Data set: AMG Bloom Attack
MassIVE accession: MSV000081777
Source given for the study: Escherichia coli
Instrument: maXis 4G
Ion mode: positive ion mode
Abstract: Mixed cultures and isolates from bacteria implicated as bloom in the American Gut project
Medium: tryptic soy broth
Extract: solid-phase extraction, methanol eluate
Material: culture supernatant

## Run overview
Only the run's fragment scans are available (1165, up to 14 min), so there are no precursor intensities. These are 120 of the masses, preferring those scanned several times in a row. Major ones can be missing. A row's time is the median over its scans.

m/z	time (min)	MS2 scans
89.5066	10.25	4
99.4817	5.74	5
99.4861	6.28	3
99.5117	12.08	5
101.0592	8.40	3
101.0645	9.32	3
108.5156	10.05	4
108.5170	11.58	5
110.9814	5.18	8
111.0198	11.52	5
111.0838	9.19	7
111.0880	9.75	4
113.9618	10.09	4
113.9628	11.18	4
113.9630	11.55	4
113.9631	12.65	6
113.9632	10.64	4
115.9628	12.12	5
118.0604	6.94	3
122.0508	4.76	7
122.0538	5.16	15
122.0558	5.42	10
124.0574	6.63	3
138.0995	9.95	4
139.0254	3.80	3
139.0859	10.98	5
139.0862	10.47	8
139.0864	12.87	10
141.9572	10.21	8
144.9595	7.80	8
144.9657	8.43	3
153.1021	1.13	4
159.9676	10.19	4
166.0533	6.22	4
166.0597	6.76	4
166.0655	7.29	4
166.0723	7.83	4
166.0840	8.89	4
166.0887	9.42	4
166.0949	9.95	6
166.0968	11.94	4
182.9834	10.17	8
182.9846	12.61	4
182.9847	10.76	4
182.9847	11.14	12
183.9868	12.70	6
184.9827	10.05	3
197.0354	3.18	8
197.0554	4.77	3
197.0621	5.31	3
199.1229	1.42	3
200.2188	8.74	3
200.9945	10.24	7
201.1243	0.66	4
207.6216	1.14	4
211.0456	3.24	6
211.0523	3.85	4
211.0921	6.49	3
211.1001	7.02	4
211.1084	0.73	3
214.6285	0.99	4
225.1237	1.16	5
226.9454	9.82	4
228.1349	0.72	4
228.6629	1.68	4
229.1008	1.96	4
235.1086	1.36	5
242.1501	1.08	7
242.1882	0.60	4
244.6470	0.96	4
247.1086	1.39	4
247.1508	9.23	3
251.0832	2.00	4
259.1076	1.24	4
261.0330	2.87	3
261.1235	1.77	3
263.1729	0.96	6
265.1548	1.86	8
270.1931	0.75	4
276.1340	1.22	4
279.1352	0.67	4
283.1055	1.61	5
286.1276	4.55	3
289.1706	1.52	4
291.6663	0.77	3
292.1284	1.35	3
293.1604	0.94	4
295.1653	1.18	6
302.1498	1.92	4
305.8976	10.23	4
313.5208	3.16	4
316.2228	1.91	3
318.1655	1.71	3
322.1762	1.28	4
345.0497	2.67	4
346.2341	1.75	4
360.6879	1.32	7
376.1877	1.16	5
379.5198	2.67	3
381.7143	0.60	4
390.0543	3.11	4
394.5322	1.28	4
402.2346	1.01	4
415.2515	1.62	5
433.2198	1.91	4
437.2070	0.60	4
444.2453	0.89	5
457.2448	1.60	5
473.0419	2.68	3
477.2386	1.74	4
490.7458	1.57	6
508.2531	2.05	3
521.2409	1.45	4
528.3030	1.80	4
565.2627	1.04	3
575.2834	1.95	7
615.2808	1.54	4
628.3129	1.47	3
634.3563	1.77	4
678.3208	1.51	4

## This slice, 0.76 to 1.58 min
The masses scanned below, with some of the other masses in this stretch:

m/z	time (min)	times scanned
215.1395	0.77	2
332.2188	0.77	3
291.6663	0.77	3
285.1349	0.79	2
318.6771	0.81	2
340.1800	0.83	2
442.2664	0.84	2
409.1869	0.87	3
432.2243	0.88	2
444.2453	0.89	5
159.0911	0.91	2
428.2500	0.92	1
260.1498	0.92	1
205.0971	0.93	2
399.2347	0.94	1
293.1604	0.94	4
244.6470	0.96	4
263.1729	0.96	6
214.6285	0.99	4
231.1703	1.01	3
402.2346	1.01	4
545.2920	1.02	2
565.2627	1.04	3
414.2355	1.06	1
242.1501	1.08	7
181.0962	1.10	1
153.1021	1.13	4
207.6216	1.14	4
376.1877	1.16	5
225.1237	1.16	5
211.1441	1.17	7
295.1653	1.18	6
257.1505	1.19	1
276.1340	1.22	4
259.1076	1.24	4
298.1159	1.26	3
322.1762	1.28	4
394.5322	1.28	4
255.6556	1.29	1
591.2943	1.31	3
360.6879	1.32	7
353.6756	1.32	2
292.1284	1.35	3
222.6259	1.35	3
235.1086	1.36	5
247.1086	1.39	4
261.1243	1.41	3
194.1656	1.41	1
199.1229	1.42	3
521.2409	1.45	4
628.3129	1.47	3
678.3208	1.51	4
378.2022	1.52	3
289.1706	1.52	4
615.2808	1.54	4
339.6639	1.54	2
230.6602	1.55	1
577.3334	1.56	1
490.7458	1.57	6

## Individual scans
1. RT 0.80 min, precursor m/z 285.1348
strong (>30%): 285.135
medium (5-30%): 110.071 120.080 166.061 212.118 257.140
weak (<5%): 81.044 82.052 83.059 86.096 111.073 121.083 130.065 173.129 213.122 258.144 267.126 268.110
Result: [M+H]+ of C15H16N4O2; probably CYCLO(-HIS-PHE), O=C1NC(Cc2cnc[nH]2)C(=O)NC1Cc1ccccc1 or a near isomer. Estimated probability 0.70. Likely class: Carboxylic acids and derivatives.
Peaks: 285.135 = C15H17N4O2+ (precursor); 257.140 = C14H17N4O+ (CO lost); 212.118 = C13H14N3+ (C2H3NO2 lost); 166.061 = C7H8N3O2+ (C8H9N lost); 130.065 = C9H8N+ (C6H9N3O2 lost); 120.080 = C8H10N+ (C7H7N3O2 lost); 110.071 = C5H8N3+ (C10H9NO2 lost); 86.096 = C5H12N+ (C10H5N3O2 lost); 83.059 = C4H7N2+; 81.044 = C4H5N2+

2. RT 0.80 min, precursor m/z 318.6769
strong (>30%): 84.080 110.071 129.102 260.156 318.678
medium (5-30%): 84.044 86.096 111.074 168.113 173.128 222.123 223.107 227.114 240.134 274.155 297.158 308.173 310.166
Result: By mass alone: 86.096 C5H12N+, 84.080 C5H10N+. No confident formula. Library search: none.

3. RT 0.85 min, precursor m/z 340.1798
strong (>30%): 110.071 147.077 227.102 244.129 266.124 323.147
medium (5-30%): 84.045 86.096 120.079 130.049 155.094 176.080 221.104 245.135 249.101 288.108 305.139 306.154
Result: By mass alone: 86.096 C5H12N+, 84.045 C4H6NO+. No confident formula. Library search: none.

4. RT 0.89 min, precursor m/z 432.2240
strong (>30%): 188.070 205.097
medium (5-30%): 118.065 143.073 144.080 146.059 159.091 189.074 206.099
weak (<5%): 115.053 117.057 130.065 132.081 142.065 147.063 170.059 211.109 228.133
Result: Tentatively CC(C)CC(NC(=O)C(N)CC(N)=O)C(=O)NC(Cc1c[nH]c2ccccc12)C(=O)O or a related isomer (C21H29N5O5, [M+H]+). Estimated probability 0.52.
Ranked candidates for C21H29N5O5 [M+H]+: CC(C)CC(NC(=O)C(N)CC(N)=O)C(=O)NC(Cc1c[nH]c2ccccc12)C(=O)O, p=0.23; CCC(C)C(NC(=O)C(N)CC(N)=O)C(=O)NC(Cc1c[nH]c2ccccc12)C(=O)O, p=0.07; something else, p=0.70
Peaks: 211.109 = C10H15N2O3+; 205.097 = C11H13N2O2+; 188.070 = C11H10NO2+; 170.059 = C11H8NO+; 159.091 = C10H11N2+; 146.059 = C9H8NO+; 144.080 = C10H10N+; 118.065 = C8H8N+

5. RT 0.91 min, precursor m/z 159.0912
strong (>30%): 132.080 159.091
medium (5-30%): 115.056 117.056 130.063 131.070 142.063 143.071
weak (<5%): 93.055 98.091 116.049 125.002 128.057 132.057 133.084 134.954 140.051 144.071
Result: Ion formula C10H11N2+; adduct and structure open. A better scan would help confirm this. Estimated probability 0.98.
Ranked candidates: 1,2,3,4-tetrahydropyrrolo[2,3-b]indole, c1ccc2c3c([nH]c2c1)NCC3 as [M+H]+, p=0.17; 2-amino-1-(1H-indol-3-yl)ethanol, NCC(O)c1c[nH]c2ccccc12 as [M+H-H2O]+, p=0.03; something else, p=0.80
Peaks: 159.091 = C10H11N2+ (precursor); 132.080 = C9H10N+ (HCN lost); 130.063 = C9H8N+ (CH3N lost); 116.049 = C8H6N+ (C2H5N lost)

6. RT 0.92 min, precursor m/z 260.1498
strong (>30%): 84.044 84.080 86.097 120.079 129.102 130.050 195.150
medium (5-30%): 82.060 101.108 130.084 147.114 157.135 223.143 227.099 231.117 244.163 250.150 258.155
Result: Tentatively 1,N6-Hydroxy-epoxyoctenal-adenine, CCCCCC(O)c1cnc2c3[nH]cnc3ncn12 or a related isomer (C13H17N5O, [M+H]+). This spectrum alone may not be enough to confirm it. Estimated probability 0.57.
Ranked candidates for C13H17N5O [M+H]+: 1,N6-Hydroxy-epoxyoctenal-adenine, CCCCCC(O)c1cnc2c3[nH]cnc3ncn12, p=0.44; something else, p=0.56
Peaks: 129.102 = C6H13N2O+ (C7H5N3 lost); 120.079 = C8H10N+ (C5H8N4O lost); 101.108 = C5H13N2+ (C8H5N3O lost); 86.097 = C5H12N+ (C8H6N4O lost); 84.080 = C5H10N+ (C8H8N4O lost); 84.044 = C4H6NO+ (C9H12N4 lost)

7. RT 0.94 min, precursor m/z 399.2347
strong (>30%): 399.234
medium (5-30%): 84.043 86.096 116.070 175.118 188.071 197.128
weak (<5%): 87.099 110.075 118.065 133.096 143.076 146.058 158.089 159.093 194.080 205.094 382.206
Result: Tentatively Pyroglutamylisoleucylarginine, CCC(C)C(NC(=O)C1CCC(=O)N1)C(=O)NC(CCCN=C(N)N)C(=O)O or a related isomer (C17H30N6O5, [M+H]+). A better scan would help confirm this. Estimated probability 0.69.
Ranked candidates for C17H30N6O5 [M+H]+: Pyroglutamylisoleucylarginine, CCC(C)C(NC(=O)C1CCC(=O)N1)C(=O)NC(CCCN=C(N)N)C(=O)O, p=0.12; CC(C)CC(NC(=O)C1CCC(=O)N1)C(=O)NC(CCCN=C(N)N)C(=O)O, p=0.07; something else, p=0.81
Peaks: 399.234 = C17H31N6O5+ (precursor); 382.206 = C17H28N5O5+ (NH3 lost); 197.128 = C10H17N2O2+; 194.080 = C10H12NO3+; 188.071 = C11H10NO2+; 175.118 = C6H15N4O2+; 159.093 = C10H11N2+; 118.065 = C8H8N+; 116.070 = C5H10NO2+; 86.096 = C5H12N+

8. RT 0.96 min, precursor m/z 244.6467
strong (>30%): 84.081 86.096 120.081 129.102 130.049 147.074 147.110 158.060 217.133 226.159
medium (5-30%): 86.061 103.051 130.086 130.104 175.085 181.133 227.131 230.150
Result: No confident formula. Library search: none.

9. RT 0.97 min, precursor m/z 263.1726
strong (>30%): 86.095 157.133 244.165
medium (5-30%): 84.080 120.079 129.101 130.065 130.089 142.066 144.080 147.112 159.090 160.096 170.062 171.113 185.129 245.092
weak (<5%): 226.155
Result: Ion formula probably C15H23N2O2+. A better scan would help confirm this. Estimated probability 0.67.
Peaks: 185.129 = C9H17N2O2+ (C6H6 lost); 171.113 = C8H15N2O2+ (C7H8 lost); 159.090 = C10H11N2+ (C5H12O2 lost); 157.133 = C8H17N2O+ (C7H6O lost); 147.112 = C6H15N2O2+ (C9H8 lost); 144.080 = C10H10N+ (C5H13NO2 lost); 142.066 = C10H8N+; 130.065 = C9H8N+ (C6H15NO2 lost); 129.101 = C6H13N2O+ (C9H10O lost); 120.079 = C8H10N+ (C7H13NO2 lost); 86.095 = C5H12N+ (C10H11NO2 lost); 84.080 = C5H10N+ (C10H13NO2 lost)

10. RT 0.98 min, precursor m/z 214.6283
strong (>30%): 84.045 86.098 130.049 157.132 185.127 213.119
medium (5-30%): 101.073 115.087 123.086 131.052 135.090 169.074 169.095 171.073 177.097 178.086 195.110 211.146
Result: No confident formula. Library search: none.

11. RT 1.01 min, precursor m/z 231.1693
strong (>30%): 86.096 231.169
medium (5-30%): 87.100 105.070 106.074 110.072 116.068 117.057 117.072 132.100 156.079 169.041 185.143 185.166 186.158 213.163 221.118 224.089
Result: Ion formula C11H23N2O3+; adduct and structure open. A better scan would help confirm this.

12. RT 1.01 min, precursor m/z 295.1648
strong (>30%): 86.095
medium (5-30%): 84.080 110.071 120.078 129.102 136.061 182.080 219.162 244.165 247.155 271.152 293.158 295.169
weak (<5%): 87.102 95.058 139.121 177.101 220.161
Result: [M+H]+ of C15H22N2O4; probably H-Leu-Tyr-OH, CC(C)CC(N)C(=O)NC(Cc1ccc(O)cc1)C(=O)O or a near isomer. Estimated probability 0.73.
Ranked candidates for C15H22N2O4 [M+H]+: H-Leu-Tyr-OH, CC(C)CC(N)C(=O)NC(Cc1ccc(O)cc1)C(=O)O, p=0.23; Ile-Tyr, CCC(C)C(N)C(=O)NC(Cc1ccc(O)cc1)C(=O)O, p=0.13; something else, p=0.64
Peaks: 182.080 = C9H12NO3+ (C6H11NO lost); 136.061 = C4H10NO4+ (C11H13N lost); 129.102 = C6H13N2O+ (C9H10O3 lost); 86.095 = C5H12N+; 84.080 = C5H10N+

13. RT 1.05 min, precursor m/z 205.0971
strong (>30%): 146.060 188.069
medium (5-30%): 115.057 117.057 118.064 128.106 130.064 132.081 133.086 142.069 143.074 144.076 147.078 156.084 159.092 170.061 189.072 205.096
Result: [M+H]+ of C11H12N2O2, probably Tryptophan, NC(Cc1c[nH]c2ccccc12)C(=O)O. Estimated probability 0.80. Likely class: Indoles and derivatives.
Ranked candidates for C11H12N2O2 [M+H]+: Tryptophan, NC(Cc1c[nH]c2ccccc12)C(=O)O, p=0.80; something else, p=0.20
Peaks: 205.096 = C11H13N2O2+ (precursor); 188.069 = C11H10NO2+ (NH3 lost); 170.061 = C11H8NO+ (H2O + NH3 lost); 159.092 = C10H11N2+ tryptophan immonium; 146.060 = C9H8NO+ (C2H5NO lost); 132.081 = C9H10N+ (piece *Cc1c[nH]c2ccccc12); 130.064 = C9H8N+ indolylmethyl (quinolinium); 118.064 = C8H8N+ (piece *c1c[nH]c2ccccc12)

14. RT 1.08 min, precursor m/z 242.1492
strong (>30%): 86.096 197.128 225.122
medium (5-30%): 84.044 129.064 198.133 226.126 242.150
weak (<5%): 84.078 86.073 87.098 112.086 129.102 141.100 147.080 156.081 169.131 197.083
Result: Tentatively CC(C)CC1NC(=O)C(CCC(N)=O)NC1=O or a related isomer (C11H19N3O3, [M+H]+). Estimated probability 0.62.
Peaks: 242.150 = C11H20N3O3+ (precursor); 225.122 = C11H17N2O3+ (NH3 lost); 197.128 = C10H17N2O2+ (CH3NO lost); 147.080 = C10H11O+; 129.102 = C6H13N2O+ (C5H7NO2 lost); 129.064 = C5H9N2O2+ (C6H11NO lost); 86.096 = C5H12N+ (C6H8N2O3 lost); 84.044 = C4H6NO+ (C7H14N2O2 lost)

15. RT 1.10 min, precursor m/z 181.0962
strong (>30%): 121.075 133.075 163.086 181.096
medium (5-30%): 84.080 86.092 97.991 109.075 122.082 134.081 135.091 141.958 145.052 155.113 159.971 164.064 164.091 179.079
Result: Ion formula probably C9H13N2O2+. Estimated probability 0.84.
Peaks: 181.096 = C9H13N2O2+ (precursor); 163.086 = C9H11N2O+ (H2O lost); 135.091 = C8H11N2+ (CH2O2 lost); 133.075 = C8H9N2+ (CH4O2 lost); 121.075 = C7H9N2+ (C2H4O2 lost); 109.075 = C6H9N2+ (C3H4O2 lost); 84.080 = C5H10N+ (C4H3NO2 lost)

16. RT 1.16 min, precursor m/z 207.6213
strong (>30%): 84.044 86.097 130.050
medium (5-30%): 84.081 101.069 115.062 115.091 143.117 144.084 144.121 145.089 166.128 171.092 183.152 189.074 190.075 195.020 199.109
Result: No confident formula. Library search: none.

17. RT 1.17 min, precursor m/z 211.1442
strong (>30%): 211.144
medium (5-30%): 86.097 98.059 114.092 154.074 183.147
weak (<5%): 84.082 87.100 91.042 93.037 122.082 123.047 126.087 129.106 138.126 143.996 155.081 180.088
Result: Ion formula probably C11H19N2O2+. May be an in-source fragment.

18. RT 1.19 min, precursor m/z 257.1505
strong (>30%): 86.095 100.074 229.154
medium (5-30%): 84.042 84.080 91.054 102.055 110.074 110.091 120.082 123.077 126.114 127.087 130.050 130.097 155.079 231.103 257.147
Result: Likely formula C12H20N2O4 ([M+H]+, ion C12H21N2O4+). A better scan would help confirm this. Estimated probability 0.75.
Peaks: 257.147 = C12H21N2O4+ (precursor); 229.154 = C11H21N2O3+ (CO lost); 155.079 = C7H11N2O2+ (C5H10O2 lost); 130.050 = C5H8NO3+ (C7H13NO lost); 127.087 = C6H11N2O+ (C6H10O3 lost); 123.077 = C3H11N2O3+ (C9H10O lost); 102.055 = C4H8NO2+ (C8H13NO2 lost); 100.074 = C5H10NO+ (C7H11NO3 lost); 91.054 = C7H7+ (C5H14N2O4 lost); 86.095 = C5H12N+ (C7H9NO4 lost); 84.080 = C5H10N+ (C7H11NO4 lost)

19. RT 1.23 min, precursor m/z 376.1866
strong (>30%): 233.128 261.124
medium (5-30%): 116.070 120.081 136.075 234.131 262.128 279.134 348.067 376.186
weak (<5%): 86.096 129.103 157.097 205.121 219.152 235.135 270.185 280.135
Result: [M+H]+ of C19H25N3O5; probably Pro-Tyr-Pro, O=C(NC(Cc1ccc(O)cc1)C(=O)N1CCCC1C(=O)O)C1CCCN1 or a near isomer. Estimated probability 0.73.
Peaks: 376.186 = C19H26N3O5+ (precursor); 279.134 = C14H19N2O4+ (C5H7NO lost); 261.124 = C14H17N2O3+ (C5H9NO2 lost); 233.128 = C13H17N2O2+ (C6H9NO3 lost); 136.075 = C8H10NO+; 120.081 = C8H10N+; 116.070 = C5H10NO2+

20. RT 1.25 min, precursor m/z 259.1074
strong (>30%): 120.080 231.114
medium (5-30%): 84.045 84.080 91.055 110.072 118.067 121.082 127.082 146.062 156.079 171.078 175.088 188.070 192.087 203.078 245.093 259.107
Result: Ion formula probably C14H15N2O3+. Estimated probability 0.64.
Peaks: 259.107 = C14H15N2O3+ (precursor); 245.093 = C13H13N2O3+ (CH2 lost); 231.114 = C13H15N2O2+ (CO lost); 188.070 = C11H10NO2+ (C3H5NO lost); 156.079 = C11H10N+ (C3H5NO3 lost); 120.080 = C8H10N+ (C6H5NO3 lost); 91.055 = C7H7+ (C7H8N2O3 lost); 84.080 = C5H10N+ (C9H5NO3 lost); 84.045 = C4H6NO+ (C10H9NO2 lost)

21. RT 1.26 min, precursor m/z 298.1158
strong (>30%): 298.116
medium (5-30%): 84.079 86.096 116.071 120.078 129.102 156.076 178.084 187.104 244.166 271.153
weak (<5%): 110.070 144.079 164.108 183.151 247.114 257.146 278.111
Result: Ion formula C14H17N3NaO3+; adduct and structure open. Another ion of the same compound would help confirm this. Estimated probability 0.97.
Peaks: 298.116 = C14H17N3NaO3+ (precursor); 164.108 = C10H14NO+ (C4H3N2NaO2 lost); 156.076 = C6H10N3O2+ (C8H7NaO lost); 129.102 = C6H13N2O+ (C8H4NNaO2 lost); 116.071 = C5H10NO2+ (C9H7N2NaO lost); 86.096 = C5H12N+; 84.079 = C5H10N+

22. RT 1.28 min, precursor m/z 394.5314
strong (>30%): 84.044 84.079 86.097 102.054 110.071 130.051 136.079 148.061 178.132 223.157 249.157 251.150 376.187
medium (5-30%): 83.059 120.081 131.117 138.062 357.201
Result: By mass alone: 120.081 C8H10N+, 102.054 C4H8NO2+, 86.097 C5H12N+, 84.079 C5H10N+. No confident formula. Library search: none.

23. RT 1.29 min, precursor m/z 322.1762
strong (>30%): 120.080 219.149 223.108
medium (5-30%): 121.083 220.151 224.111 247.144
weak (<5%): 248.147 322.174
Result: [M+H]+ of C16H23N3O4; probably Val-Phe-Gly, CC(C)C(N)C(=O)NC(Cc1ccccc1)C(=O)NCC(=O)O or a near isomer. Estimated probability 0.79. Likely class: Polypeptides.
Peaks: 322.174 = C16H24N3O4+ (precursor); 247.144 = C14H19N2O2+ (C2H5NO2 lost); 223.108 = C11H15N2O3+ (C5H9NO lost); 219.149 = C13H19N2O+ (C3H5NO3 lost); 120.080 = C8H10N+

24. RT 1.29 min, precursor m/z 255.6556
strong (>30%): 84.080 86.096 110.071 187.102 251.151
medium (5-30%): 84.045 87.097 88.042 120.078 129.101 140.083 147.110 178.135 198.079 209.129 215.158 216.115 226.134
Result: No confident formula. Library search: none.

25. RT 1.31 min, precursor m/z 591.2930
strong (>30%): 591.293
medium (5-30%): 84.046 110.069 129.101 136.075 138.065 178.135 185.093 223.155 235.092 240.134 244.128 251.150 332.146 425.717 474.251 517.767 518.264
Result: Ion formula probably C26H44KN6O7+. Another ion of the same compound would help confirm this. Estimated probability 0.58.
Peaks: 591.293 = C26H44KN6O7+ (precursor); 518.264 = C25H41KN3O6+ (CH3N3O lost); 244.128 = C10H18N3O4+; 178.135 = C10H16N3+; 136.075 = C8H10NO+; 129.101 = C6H13N2O+; 110.069 = C5H8N3+; 84.046 = C4H6NO+

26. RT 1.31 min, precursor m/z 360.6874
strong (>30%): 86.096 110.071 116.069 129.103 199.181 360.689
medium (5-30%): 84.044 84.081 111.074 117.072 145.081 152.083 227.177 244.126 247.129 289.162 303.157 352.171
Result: By mass alone: 116.069 C5H10NO2+, 86.096 C5H12N+, 84.081 C5H10N+. No confident formula. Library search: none.

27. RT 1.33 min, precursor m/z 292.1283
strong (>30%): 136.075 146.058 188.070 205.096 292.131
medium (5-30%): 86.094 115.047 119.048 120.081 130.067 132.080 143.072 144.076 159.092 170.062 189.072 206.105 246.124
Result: [M+H]+ of C14H17N3O4; probably NC(CO)C(=O)NC(Cc1c[nH]c2ccccc12)C(=O)O or a near isomer. Estimated probability 0.73.
Peaks: 292.131 = C14H18N3O4+ (precursor); 246.124 = C13H16N3O2+ (CH2O2 lost); 205.096 = C11H13N2O2+ (C3H5NO2 lost); 188.070 = C11H10NO2+ (C3H8N2O2 lost); 159.092 = C10H11N2+ (C4H7NO4 lost); 144.076 = C5H10N3O2+ (C9H8O2 lost); 136.075 = C8H10NO+ (C6H8N2O3 lost); 132.080 = C9H10N+ (C5H8N2O4 lost); 120.081 = C8H10N+ (C6H8N2O4 lost); 119.048 = C8H7O+ (C6H11N3O3 lost)

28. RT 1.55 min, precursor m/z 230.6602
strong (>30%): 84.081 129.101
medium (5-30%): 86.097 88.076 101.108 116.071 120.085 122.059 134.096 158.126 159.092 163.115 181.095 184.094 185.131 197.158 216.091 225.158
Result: No confident formula. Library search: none.

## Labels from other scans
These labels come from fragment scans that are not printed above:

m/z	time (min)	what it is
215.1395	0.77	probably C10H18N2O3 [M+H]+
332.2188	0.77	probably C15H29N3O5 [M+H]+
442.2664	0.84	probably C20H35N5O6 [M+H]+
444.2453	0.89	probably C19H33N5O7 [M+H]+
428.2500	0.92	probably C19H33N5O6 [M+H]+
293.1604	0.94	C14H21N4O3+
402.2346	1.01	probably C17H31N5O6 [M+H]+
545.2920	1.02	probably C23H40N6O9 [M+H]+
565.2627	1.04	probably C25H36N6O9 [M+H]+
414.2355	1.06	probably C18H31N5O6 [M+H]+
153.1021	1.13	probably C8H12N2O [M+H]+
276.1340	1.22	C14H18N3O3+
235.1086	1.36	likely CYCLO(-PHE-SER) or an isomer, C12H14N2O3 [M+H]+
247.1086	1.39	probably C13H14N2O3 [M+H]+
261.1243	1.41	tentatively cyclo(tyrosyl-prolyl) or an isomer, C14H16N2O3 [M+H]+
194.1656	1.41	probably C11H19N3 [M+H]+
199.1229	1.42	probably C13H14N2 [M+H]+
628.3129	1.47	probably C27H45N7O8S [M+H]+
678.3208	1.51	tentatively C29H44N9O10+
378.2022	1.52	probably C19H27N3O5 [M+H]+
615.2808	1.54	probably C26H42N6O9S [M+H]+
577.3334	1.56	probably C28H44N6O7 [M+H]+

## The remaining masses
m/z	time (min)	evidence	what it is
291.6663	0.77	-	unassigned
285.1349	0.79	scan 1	likely CYCLO(-HIS-PHE) or an isomer, C15H16N4O2 [M+H]+
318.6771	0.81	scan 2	unassigned
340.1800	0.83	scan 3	unassigned
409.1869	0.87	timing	probably [2M+H]+ of the molecule that gives 205.0971 (likely Tryptophan)
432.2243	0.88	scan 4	tentatively CC(C)CC(NC(=O)C(N)CC(N)=O)C(=O)NC(Cc1c[nH]c2ccccc12)C(=O)O or an isomer, C21H29N5O5 [M+H]+
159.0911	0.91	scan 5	probably C10H11N2+
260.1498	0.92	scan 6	tentatively 1,N6-Hydroxy-epoxyoctenal-adenine or an isomer, C13H17N5O [M+H]+
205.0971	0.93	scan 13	likely Tryptophan, C11H12N2O2 [M+H]+
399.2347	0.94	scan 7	tentatively Pyroglutamylisoleucylarginine or an isomer, C17H30N6O5 [M+H]+
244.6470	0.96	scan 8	unassigned
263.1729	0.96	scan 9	tentatively C15H23N2O2+
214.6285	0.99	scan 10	unassigned
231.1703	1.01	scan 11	probably C11H23N2O3+
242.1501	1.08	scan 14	tentatively CC(C)CC1NC(=O)C(CCC(N)=O)NC1=O or an isomer, C11H19N3O3 [M+H]+
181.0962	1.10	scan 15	tentatively C9H13N2O2+
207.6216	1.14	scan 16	unassigned
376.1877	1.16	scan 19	likely Pro-Tyr-Pro or an isomer, C19H25N3O5 [M+H]+
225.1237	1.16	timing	probably [M+H-NH3]+ of the molecule that gives 242.1501 (tentatively CC(C)CC1NC(=O)C(CCC(N)=O)NC1=O or an isomer)
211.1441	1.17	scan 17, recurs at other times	tentatively C11H19N2O2+ (perhaps background, or a peak's tail)
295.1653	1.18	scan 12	likely H-Leu-Tyr-OH or an isomer, C15H22N2O4 [M+H]+
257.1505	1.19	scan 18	probably C12H20N2O4 [M+H]+
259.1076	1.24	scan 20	tentatively C14H15N2O3+
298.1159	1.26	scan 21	probably C14H17N3NaO3+
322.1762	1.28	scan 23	likely Val-Phe-Gly or an isomer, C16H23N3O4 [M+H]+
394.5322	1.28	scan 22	unassigned
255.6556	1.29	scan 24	unassigned
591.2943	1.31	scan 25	tentatively C26H44KN6O7+
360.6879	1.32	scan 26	unassigned
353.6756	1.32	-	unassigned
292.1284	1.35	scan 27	likely NC(CO)C(=O)NC(Cc1c[nH]c2ccccc12)C(=O)O or an isomer, C14H17N3O4 [M+H]+
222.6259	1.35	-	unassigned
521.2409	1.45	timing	probably [2M+H]+ of the molecule that gives 261.1243 (tentatively cyclo(tyrosyl-prolyl) or an isomer)
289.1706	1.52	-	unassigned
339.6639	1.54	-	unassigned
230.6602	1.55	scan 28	unassigned
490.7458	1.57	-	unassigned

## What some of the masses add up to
- At 0.93 min, 2 masses probably come from one molecule, likely Tryptophan (C11H12N2O2): 205.0971 [M+H]+ and 409.1869 [2M+H]+.
- At 1.08 min, 2 masses probably come from one molecule, tentatively CC(C)CC1NC(=O)C(CCC(N)=O)NC1=O or an isomer (C11H19N3O3): 242.1501 [M+H]+ and 225.1237 [M+H-NH3]+.
- At 1.41 min, 2 masses probably come from one molecule, tentatively cyclo(tyrosyl-prolyl) or an isomer (C14H16N2O3): 261.1243 [M+H]+ and 521.2409 [2M+H]+.